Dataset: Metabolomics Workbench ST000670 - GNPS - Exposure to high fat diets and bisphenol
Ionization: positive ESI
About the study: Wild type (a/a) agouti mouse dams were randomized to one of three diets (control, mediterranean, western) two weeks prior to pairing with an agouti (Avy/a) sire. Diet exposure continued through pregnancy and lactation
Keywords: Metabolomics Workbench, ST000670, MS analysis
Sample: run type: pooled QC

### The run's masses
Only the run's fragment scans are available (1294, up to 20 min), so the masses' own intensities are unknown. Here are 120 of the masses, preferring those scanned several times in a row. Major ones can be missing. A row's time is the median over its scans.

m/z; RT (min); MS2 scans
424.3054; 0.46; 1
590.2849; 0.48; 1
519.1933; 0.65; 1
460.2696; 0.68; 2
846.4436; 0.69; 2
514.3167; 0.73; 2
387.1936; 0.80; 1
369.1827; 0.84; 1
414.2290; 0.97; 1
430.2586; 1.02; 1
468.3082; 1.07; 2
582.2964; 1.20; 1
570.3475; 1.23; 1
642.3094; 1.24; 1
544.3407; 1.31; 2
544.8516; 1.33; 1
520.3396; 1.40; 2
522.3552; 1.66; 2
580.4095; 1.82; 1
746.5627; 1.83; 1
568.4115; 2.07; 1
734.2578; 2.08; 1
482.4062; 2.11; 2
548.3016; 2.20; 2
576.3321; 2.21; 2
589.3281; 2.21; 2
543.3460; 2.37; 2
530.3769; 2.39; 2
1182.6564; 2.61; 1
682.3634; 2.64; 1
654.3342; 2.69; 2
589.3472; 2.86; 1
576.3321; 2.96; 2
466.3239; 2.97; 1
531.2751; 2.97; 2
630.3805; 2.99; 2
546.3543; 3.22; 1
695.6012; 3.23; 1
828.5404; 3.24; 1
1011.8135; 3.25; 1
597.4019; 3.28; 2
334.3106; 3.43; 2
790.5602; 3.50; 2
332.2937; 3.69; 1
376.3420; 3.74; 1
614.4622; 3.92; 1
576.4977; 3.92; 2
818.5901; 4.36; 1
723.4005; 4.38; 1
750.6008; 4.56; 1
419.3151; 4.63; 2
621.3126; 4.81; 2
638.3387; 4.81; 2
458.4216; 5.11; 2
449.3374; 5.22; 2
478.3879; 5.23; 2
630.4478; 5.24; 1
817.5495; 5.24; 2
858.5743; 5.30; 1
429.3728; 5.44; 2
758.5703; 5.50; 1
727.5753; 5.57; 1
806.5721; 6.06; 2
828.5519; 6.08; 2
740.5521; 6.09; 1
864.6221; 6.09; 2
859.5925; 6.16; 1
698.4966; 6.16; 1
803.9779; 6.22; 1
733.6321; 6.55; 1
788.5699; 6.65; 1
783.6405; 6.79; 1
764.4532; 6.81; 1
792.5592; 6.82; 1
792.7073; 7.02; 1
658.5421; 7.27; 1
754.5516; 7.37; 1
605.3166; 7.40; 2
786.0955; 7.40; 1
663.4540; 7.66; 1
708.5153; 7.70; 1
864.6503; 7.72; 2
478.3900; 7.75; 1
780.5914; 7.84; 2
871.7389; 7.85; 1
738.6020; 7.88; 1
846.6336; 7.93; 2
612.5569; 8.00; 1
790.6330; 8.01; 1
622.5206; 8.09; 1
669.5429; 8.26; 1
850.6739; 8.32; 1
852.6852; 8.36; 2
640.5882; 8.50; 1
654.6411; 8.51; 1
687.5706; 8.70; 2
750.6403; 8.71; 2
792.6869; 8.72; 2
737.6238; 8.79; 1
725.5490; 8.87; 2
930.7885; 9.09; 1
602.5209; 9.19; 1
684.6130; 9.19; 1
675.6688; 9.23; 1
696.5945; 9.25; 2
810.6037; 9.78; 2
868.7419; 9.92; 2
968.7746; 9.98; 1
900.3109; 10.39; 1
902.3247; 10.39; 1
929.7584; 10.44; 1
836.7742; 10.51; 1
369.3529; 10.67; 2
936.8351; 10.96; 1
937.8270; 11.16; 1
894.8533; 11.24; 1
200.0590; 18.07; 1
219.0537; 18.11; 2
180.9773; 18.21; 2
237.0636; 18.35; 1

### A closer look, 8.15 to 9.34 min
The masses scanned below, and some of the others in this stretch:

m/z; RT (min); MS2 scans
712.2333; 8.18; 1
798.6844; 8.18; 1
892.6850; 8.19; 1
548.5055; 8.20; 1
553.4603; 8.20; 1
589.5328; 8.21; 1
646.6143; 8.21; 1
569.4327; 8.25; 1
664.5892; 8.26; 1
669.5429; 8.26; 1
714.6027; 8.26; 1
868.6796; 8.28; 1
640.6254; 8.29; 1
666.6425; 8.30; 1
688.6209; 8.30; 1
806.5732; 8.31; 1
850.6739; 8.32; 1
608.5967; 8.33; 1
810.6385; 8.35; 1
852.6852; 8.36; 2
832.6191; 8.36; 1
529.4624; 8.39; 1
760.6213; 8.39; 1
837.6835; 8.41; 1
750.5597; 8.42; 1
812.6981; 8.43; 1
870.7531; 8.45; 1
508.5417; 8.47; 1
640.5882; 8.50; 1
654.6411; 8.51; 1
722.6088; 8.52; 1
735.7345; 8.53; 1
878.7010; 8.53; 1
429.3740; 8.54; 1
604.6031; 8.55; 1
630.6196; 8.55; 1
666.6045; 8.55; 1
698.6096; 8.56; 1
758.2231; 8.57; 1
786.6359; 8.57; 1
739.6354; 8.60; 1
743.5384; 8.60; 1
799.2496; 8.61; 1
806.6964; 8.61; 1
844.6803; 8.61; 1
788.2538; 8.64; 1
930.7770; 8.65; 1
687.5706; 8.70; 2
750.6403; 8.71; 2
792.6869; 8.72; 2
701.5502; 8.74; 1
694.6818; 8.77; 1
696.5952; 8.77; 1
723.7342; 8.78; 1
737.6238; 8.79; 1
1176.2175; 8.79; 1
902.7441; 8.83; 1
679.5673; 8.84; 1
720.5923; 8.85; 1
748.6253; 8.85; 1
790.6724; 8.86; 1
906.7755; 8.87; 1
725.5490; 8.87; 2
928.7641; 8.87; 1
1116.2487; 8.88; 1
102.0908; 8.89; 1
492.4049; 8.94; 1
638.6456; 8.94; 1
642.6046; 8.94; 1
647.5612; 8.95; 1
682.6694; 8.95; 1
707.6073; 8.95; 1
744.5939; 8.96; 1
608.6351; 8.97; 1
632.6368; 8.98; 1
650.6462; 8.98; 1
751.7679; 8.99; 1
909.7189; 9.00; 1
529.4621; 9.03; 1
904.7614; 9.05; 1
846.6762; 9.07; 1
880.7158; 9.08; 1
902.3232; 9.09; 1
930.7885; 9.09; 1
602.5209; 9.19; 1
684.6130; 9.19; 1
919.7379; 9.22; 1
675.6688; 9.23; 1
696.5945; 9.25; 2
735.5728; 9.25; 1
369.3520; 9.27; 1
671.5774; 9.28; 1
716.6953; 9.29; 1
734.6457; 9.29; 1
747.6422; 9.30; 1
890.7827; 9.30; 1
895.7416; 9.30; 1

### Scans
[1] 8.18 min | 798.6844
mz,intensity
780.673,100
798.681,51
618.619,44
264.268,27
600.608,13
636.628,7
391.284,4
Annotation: Composition C47H92NO8+; not identified further. Class: Sphingolipids.
Peak formulas, by exact mass: 798.681 = C47H92NO8+ precursor; 780.673 = C47H90NO7+ (loss of H2O); 636.628 = C41H82NO3+; 618.619 = C41H80NO2+; 600.608 = C41H78NO+; 391.284 = C24H39O4+; 264.268 = C18H34N+

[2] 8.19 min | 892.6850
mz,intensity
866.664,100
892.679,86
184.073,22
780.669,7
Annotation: Tentative composition C52H95NO8P+. This scan alone may not settle the call.
Peak formulas, by exact mass: 892.679 = C52H95NO8P+ precursor; 866.664 = C50H93NO8P+ (loss of C2H2); 184.073 = C5H15NO4P+

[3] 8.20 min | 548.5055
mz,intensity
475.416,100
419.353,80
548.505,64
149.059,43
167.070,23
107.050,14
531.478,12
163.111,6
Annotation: Likely Irganox 1076, CCCCCCCCCCCCCCCCCCOC(=O)CCc1cc(C(C)(C)C)c(O)c(C(C)(C)C)c1 or a close isomer (C35H62O3, [M+NH4]+). Class: Fatty Acyls.
Peak formulas, by exact mass: 548.505 = C35H66NO3+ precursor; 531.478 = C35H63O3+ (loss of NH3); 475.416 = C31H55O3+ (loss of C4H11N); 419.353 = C27H47O3+; 167.070 = C9H11O3+; 163.111 = C11H15O+; 149.059 = C9H9O2+; 107.050 = C7H7O+

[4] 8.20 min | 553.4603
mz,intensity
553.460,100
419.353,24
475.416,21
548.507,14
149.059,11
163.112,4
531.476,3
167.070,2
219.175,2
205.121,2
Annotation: Elutes with scan 3, and together they fit one molecule, C35H62O3, as [M+NH4]+ there and [M+Na]+ here. Likely Irganox 1076, CCCCCCCCCCCCCCCCCCOC(=O)CCc1cc(C(C)(C)C)c(O)c(C(C)(C)C)c1 or a close isomer (C35H62O3, [M+Na]+). This ion alone may not settle the call.
Peak formulas, by exact mass: 553.460 = C35H62NaO3+ precursor; 219.175 = C15H23O+; 167.070 = C9H11O3+; 163.112 = C11H15O+; 149.059 = C9H9O2+

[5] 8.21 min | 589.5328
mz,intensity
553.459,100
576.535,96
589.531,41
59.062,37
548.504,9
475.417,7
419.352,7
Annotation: Composition C37H69N2O3+; not identified further. This ion alone may not settle the call. Much of the strong signal is not assigned to this ion.

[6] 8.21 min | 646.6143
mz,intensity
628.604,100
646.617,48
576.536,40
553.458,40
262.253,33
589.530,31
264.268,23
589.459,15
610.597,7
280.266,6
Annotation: Tentatively the lipid Cer 42:3;O2 (C42H79NO3, [M+H]+).
Peak formulas, by exact mass: 646.617 = C42H80NO3+ precursor; 628.604 = C42H78NO2+ (loss of H2O); 610.597 = C42H76NO+ (loss of 2 H2O); 576.536 = C37H70NO3+ (loss of C5H10); 264.268 = C18H34N+; 262.253 = C18H32N+

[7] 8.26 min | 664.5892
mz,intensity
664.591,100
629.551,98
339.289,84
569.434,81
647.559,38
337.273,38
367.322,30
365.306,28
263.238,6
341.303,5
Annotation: diacylglycerol; DG 38:3; C41H74O5; [M+NH4]+.
Peak formulas, by exact mass: 664.591 = C41H78NO5+ precursor; 647.559 = C41H75O5+ (loss of NH3); 629.551 = C41H73O4+ (loss of H2O + NH3); 367.322 = C23H43O3+; 365.306 = C23H41O3+; 341.303 = C21H41O3+; 339.289 = C21H39O3+; 337.273 = C21H37O3+; 263.238 = C18H31O+

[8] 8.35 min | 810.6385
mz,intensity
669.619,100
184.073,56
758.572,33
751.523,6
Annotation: Formula only (level 4): ion C47H89NO7P+; adduct uncertain.
Peak formulas, by exact mass: 669.619 = C45H81O3+; 184.073 = C5H15NO4P+

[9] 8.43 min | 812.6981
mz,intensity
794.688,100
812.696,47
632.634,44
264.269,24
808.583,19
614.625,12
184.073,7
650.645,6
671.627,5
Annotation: C48H94NO8+; most likely C48H93NO8 as [M+H]+. No structure assigned. Class: Sphingolipids.
Peak formulas, by exact mass: 812.696 = C48H94NO8+ precursor; 794.688 = C48H92NO7+ (loss of H2O); 650.645 = C42H84NO3+; 632.634 = C42H82NO2+; 614.625 = C42H80NO+; 264.269 = C18H34N+

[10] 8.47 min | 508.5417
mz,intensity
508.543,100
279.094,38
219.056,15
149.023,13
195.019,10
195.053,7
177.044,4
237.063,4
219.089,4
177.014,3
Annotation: Unknown.

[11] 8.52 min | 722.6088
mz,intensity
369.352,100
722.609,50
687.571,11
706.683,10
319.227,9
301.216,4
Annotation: Lipid CE 20:4;O2 (C47H76O4, [M+NH4]+); chains and positions are not fixed.
Peak formulas, by exact mass: 722.609 = C47H80NO4+ precursor; 687.571 = C47H75O3+ (loss of H2O + NH3); 369.352 = C27H45+; 319.227 = C20H31O3+; 301.216 = C20H29O2+

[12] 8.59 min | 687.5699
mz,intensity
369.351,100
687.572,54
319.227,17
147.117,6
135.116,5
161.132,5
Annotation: Tentative composition C45H76NaO3+. The call may need more than this one scan.
Peak formulas, by exact mass: 687.572 = C45H76NaO3+ precursor; 161.132 = C12H17+; 147.117 = C11H15+

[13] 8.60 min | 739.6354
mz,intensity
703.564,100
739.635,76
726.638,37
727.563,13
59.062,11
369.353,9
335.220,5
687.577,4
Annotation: Tentative composition C47H83N2O4+. This ion alone may not settle the call. Much of the strong signal is not assigned to this ion.

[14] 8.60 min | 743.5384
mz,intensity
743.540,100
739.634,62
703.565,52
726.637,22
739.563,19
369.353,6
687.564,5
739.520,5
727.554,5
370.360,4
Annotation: Comes out with scan 11, and together they fit one molecule, C47H76O4, as [M+NH4]+ there and [M+K]+ here. That would make the ion C47H76KO4+.

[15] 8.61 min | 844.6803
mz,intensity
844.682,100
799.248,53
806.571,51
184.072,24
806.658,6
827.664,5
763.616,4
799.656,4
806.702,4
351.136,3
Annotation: Tentative composition C48H95NO8P+.

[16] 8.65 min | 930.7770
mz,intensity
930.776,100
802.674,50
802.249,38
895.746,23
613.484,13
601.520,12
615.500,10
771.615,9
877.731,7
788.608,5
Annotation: Tentative composition C57H104NO8+. The call may need more than this one scan.
Peak formulas, by exact mass: 930.776 = C57H104NO8+ precursor; 877.731 = C57H97O6+ (loss of 2 H2O + NH3); 788.608 = C47H82NO8+; 771.615 = C48H83O7+; 615.500 = C39H67O5+; 613.484 = C39H65O5+; 601.520 = C39H69O4+

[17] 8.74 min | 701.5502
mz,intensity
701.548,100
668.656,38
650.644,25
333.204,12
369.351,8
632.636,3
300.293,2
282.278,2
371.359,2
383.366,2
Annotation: Composition C45H74NaO4+; not identified further. This ion alone may not settle the call.

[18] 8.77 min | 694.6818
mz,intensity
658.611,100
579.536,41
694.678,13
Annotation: Reads as inorganic or metal-containing ion.

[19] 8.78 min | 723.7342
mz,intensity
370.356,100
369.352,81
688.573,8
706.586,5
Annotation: Ranked ion formulas (unconfirmed): C46H95N2O3+, score 0.45.

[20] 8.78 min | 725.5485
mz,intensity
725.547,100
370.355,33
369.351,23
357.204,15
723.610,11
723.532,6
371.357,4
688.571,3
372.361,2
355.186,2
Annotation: [M+Na]+ of C47H74O4; best candidate, uncertain: CCCCCC(O)C=CC1C(=O)C=CC1CC=CCCCC(=O)OC1CCC2(C)C(=CCC3C2CCC2(C)C(C(C)CCCC(C)C)CCC32)C1.
Ranked candidates for C47H74O4 [M+Na]+: CCCCCC(O)C=CC1C(=O)C=CC1CC=CCCCC(=O)OC1CCC2(C)C(=CCC3C2CCC2(C)C(C(C)CCCC(C)C)CCC32)C1 (58%); not listed (42%)
Peak formulas, by exact mass: 725.547 = C47H74NaO4+ precursor; 355.186 = C20H28NaO4+

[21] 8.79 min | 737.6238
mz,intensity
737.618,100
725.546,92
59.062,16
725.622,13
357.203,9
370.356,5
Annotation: Tentative composition C47H81N2O4+. This ion alone may not settle the call.

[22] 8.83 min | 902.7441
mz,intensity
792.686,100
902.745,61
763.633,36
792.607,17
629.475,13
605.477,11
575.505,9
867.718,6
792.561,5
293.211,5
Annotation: Composition C55H100NO8+; not identified further. Class: Glycerolipids. This scan alone may not settle the call.
Peak formulas, by exact mass: 902.745 = C55H100NO8+ precursor; 792.686 = C52H90NO4+; 629.475 = C39H65O6+; 605.477 = C37H65O6+; 575.505 = C37H67O4+; 293.211 = C18H29O3+

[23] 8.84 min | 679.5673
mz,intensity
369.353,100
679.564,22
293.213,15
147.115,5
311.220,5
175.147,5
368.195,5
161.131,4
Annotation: Composition C45H75O4+; not identified further. Class: Steroids and steroid derivatives.
Peak formulas, by exact mass: 679.564 = C45H75O4+ precursor; 369.353 = C27H45+; 311.220 = C18H31O4+; 293.213 = C18H29O3+; 175.147 = C13H19+; 147.115 = C11H15+

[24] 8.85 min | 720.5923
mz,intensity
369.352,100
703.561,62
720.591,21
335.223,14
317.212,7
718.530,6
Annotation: Elutes with scan 20, and together they fit one molecule, C47H74O4, as [M+Na]+ there and [M+NH4]+ here. [M+NH4]+ of C47H74O4; best candidate, uncertain: CCCCCC(O)C=CC1C(=O)C=CC1CC=CCCCC(=O)OC1CCC2(C)C(=CCC3C2CCC2(C)C(C(C)CCCC(C)C)CCC32)C1. Class: Steroids and steroid derivatives.
Ranked candidates for C47H74O4 [M+NH4]+: CCCCCC(O)C=CC1C(=O)C=CC1CC=CCCCC(=O)OC1CCC2(C)C(=CCC3C2CCC2(C)C(C(C)CCCC(C)C)CCC32)C1 (61%); not listed (39%)
Peak formulas, by exact mass: 720.591 = C47H78NO4+ precursor; 703.561 = C47H75O4+ (loss of NH3); 369.352 = C27H45+; 335.223 = C20H31O4+; 317.212 = C20H29O3+

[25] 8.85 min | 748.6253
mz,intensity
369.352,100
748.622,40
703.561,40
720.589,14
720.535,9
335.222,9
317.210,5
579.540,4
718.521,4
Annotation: Precursor loses C2H4 to 720.589, C2H7N to 703.561.

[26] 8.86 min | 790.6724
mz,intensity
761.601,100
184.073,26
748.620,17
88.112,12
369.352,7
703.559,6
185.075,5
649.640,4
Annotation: Tentative composition C45H93NO7P+.

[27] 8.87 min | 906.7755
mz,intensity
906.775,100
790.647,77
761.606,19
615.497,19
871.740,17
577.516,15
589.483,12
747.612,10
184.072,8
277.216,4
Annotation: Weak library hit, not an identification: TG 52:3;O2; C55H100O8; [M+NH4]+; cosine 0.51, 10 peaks. Precursor loses H2O + NH3 to 871.740.

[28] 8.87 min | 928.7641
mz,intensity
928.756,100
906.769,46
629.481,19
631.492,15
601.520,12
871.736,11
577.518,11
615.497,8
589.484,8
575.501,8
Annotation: Tentative composition C57H102NO8+.
Peak formulas, by exact mass: 928.756 = C57H102NO8+ precursor; 871.736 = C55H99O7+ (loss of C2H3NO); 631.492 = C39H67O6+; 629.481 = C39H65O6+; 615.497 = C39H67O5+; 601.520 = C39H69O4+; 589.484 = C37H65O5+; 577.518 = C37H69O4+; 575.501 = C37H67O4+

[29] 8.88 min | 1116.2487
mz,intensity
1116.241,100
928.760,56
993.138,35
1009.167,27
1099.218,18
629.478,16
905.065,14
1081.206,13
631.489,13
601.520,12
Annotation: Precursor loses NH3 to 1099.218, H2O + NH3 to 1081.206.

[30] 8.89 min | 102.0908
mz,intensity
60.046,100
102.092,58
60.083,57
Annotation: Tentative composition C5H12NO+.

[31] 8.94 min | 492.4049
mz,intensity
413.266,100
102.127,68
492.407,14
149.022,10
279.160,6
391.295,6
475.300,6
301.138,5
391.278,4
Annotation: Tentative composition C30H54NO4+. This scan alone may not settle the call. Much of the strong signal is not assigned to this ion.

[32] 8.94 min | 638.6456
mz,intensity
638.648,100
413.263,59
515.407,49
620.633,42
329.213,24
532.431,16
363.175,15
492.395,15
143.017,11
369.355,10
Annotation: Tentative composition C41H84NO3+.

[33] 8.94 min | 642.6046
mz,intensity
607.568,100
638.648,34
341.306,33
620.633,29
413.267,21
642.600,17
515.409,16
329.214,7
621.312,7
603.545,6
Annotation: The fragments point to diacylglycerol: DG 18:0_18:0, C39H76O5, [M+NH4]+.
Peak formulas, by exact mass: 642.600 = C39H80NO5+ precursor; 607.568 = C39H75O4+ (loss of H2O + NH3); 341.306 = C21H41O3+

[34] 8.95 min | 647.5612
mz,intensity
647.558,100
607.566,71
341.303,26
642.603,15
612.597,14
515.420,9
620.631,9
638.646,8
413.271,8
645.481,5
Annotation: Appears at about the same time as scan 33, and the two masses fit one molecule, C39H76O5, as [M+NH4]+ there and [M+Na]+ here. The ion is then C39H76NaO5+.
Peak formulas, by exact mass: 647.558 = C39H76NaO5+ precursor; 341.303 = C21H41O3+

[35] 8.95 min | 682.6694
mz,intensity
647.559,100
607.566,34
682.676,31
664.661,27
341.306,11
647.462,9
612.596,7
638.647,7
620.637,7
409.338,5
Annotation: Tentative composition C43H88NO4+. This scan alone may not settle the call. Much of the strong signal is not assigned to this ion.

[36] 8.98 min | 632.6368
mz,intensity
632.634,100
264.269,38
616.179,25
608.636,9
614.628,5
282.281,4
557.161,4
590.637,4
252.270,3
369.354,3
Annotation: Tentative composition C42H82NO2+.
Peak formulas, by exact mass: 632.634 = C42H82NO2+ precursor; 614.628 = C42H80NO+ (loss of H2O); 282.281 = C18H36NO+; 264.269 = C18H34N+; 252.270 = C17H34N+

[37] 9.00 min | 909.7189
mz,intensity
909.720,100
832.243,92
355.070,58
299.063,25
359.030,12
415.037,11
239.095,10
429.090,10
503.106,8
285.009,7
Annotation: Composition C55H98NaO8+; not identified further. This ion alone may not settle the call.

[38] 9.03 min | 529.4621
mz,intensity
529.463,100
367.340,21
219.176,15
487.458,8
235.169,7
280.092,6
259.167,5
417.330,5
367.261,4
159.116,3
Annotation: Tentative composition C35H61O3+.

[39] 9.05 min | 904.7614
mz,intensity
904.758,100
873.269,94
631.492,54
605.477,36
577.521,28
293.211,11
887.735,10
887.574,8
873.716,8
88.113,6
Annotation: Composition C55H102NO8+; not identified further.
Peak formulas, by exact mass: 904.758 = C55H102NO8+ precursor; 887.735 = C55H99O8+ (loss of NH3); 873.716 = C54H97O8+ (loss of CH5N); 631.492 = C39H67O6+; 605.477 = C37H65O6+; 577.521 = C37H69O4+; 293.211 = C18H29O3+

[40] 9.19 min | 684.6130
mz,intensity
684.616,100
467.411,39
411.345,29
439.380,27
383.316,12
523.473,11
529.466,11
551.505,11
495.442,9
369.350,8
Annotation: Composition C41H82NO6+; not identified further. Class: Glycerolipids.
Peak formulas, by exact mass: 684.616 = C41H82NO6+ precursor; 551.505 = C35H67O4+; 523.473 = C33H63O4+; 495.442 = C31H59O4+; 467.411 = C29H55O4+; 439.380 = C27H51O4+; 411.345 = C25H47O4+; 383.316 = C23H43O4+; 369.350 = C27H45+

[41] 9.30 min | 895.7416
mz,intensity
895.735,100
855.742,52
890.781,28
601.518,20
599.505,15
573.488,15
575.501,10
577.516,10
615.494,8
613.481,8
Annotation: Tentative composition C55H100NaO7+.

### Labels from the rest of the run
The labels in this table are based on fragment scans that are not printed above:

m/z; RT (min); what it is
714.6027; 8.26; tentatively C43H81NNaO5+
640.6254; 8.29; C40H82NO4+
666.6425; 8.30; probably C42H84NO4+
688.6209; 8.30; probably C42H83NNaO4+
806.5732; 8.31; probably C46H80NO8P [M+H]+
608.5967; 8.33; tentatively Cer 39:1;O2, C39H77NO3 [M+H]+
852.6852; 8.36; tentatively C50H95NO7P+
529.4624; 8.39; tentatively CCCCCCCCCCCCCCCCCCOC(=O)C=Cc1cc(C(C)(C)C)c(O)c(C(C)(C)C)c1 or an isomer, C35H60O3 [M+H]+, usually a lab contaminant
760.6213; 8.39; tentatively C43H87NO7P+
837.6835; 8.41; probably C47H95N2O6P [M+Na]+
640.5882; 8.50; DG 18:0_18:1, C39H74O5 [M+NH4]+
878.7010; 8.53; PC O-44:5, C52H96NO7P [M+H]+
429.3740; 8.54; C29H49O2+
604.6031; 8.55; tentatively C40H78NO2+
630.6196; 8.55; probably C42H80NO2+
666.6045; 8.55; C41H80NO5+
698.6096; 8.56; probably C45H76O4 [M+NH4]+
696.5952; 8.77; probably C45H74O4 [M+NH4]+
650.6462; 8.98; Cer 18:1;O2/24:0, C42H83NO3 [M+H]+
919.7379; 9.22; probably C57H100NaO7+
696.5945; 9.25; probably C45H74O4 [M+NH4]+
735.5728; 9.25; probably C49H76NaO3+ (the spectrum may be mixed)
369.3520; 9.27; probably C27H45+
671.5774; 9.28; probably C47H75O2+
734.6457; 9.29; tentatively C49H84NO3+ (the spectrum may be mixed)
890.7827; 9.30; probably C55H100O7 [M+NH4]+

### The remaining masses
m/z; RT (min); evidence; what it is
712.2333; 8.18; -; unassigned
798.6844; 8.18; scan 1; C47H92NO8+
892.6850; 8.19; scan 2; tentatively C52H95NO8P+
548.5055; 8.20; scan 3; likely Irganox 1076 or an isomer, C35H62O3 [M+NH4]+, usually a lab contaminant
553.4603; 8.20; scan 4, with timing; probably [M+Na]+ of the molecule that gives 548.5055 (likely Irganox 1076 or an isomer), usually a lab contaminant
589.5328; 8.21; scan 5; probably C37H69N2O3+ (the spectrum may be mixed)
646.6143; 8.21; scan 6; tentatively Cer 42:3;O2, C42H79NO3 [M+H]+
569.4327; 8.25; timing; probably [M+K]+ of the molecule that gives 548.5055 (likely Irganox 1076 or an isomer), usually a lab contaminant
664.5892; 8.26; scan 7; DG 38:3, C41H74O5 [M+NH4]+
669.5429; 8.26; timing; probably [M+Na]+ of the molecule that gives 664.5892 (DG 38:3)
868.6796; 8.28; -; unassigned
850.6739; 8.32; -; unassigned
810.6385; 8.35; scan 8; C47H89NO7P+
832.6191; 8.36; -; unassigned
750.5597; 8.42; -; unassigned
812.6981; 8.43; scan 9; probably C48H93NO8 [M+H]+
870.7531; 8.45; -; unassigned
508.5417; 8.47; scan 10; unassigned
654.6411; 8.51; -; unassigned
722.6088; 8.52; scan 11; CE 20:4;O2, C47H76O4 [M+NH4]+
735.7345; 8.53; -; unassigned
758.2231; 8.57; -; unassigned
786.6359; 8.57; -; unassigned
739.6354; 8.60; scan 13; tentatively C47H83N2O4+ (the spectrum may be mixed)
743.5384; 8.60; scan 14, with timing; probably [M+K]+ of the molecule that gives 722.6088 (CE 20:4;O2)
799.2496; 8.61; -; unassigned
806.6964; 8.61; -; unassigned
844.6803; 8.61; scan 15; tentatively C48H95NO8P+
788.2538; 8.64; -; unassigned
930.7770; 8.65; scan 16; tentatively C57H104NO8+
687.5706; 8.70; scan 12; tentatively C45H76NaO3+
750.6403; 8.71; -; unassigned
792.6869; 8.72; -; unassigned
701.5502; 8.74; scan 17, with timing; probably [M+Na]+ of the molecule that gives 696.5952 (C45H74O4)
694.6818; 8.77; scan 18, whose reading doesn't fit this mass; unassigned
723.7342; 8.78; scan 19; unassigned
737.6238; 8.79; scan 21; tentatively C47H81N2O4+
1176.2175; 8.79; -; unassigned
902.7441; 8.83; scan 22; probably C55H100NO8+
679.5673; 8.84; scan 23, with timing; probably [M+H]+ of the molecule that gives 696.5952 (C45H74O4)
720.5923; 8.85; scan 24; tentatively CCCCCC(O)C=CC1C(=O)C=CC1CC=CCCCC(=O)OC1CCC2(C)C(=CCC3C2CCC2(C)C(C(C)CCCC(C)C)CCC32)C1, C47H74O4 [M+NH4]+
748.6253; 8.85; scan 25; unassigned
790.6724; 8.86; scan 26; tentatively C45H93NO7P+
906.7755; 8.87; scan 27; unassigned
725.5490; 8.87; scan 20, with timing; probably [M+Na]+ of the molecule that gives 720.5923 (C47H74O4)
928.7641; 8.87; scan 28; tentatively C57H102NO8+
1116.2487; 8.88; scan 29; unassigned
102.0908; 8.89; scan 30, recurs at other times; tentatively C5H12NO+ (perhaps background, or a peak's tail)
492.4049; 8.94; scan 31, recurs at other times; tentatively C30H54NO4+ (the spectrum may be mixed) (perhaps background, or a peak's tail)
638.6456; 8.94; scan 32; tentatively C41H84NO3+
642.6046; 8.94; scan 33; DG 18:0_18:0, C39H76O5 [M+NH4]+
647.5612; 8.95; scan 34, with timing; probably [M+Na]+ of the molecule that gives 642.6046 (DG 18:0_18:0)
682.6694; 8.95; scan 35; tentatively C43H88NO4+ (the spectrum may be mixed)
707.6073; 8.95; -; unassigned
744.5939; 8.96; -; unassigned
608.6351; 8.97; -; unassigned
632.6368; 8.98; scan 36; tentatively C42H82NO2+
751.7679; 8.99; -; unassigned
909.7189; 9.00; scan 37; probably C55H98NaO8+
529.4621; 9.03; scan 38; tentatively C35H61O3+
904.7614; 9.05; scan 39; C55H102NO8+
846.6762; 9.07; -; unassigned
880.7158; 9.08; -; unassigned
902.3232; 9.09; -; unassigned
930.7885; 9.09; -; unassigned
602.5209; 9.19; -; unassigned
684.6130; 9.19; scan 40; C41H82NO6+
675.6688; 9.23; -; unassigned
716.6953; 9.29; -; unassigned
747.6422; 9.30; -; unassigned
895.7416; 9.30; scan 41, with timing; probably [M+Na]+ of the molecule that gives 890.7827 (C55H100O7)

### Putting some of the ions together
- At 8.20 min, 3 masses probably come from one molecule, likely Irganox 1076 or an isomer (C35H62O3), usually a lab contaminant: 548.5055 [M+NH4]+, 553.4603 [M+Na]+ and 569.4327 [M+K]+.
- At 8.26 min, 2 masses probably come from one molecule, DG 38:3 (C41H74O5): 664.5892 [M+NH4]+ and 669.5429 [M+Na]+.
- At 8.52 min, 2 masses probably come from one molecule, CE 20:4;O2 (C47H76O4): 722.6088 [M+NH4]+ and 743.5384 [M+K]+.
- At 8.77 min, 3 masses probably come from one molecule, C45H74O4: 696.5952 [M+NH4]+, 679.5673 [M+H]+ and 701.5502 [M+Na]+.
- At 8.85 min, 2 masses probably come from one molecule, tentatively CCCCCC(O)C=CC1C(=O)C=CC1CC=CCCCC(=O)OC1CCC2(C)C(=CCC3C2CCC2(C)C(C(C)CCCC(C)C)CCC32)C1 (C47H74O4): 720.5923 [M+NH4]+ and 725.5490 [M+Na]+.
- At 8.94 min, 2 masses probably come from one molecule, DG 18:0_18:0 (C39H76O5): 642.6046 [M+NH4]+ and 647.5612 [M+Na]+.
- At 9.30 min, 2 masses probably come from one molecule, C55H100O7: 890.7827 [M+NH4]+ and 895.7416 [M+Na]+.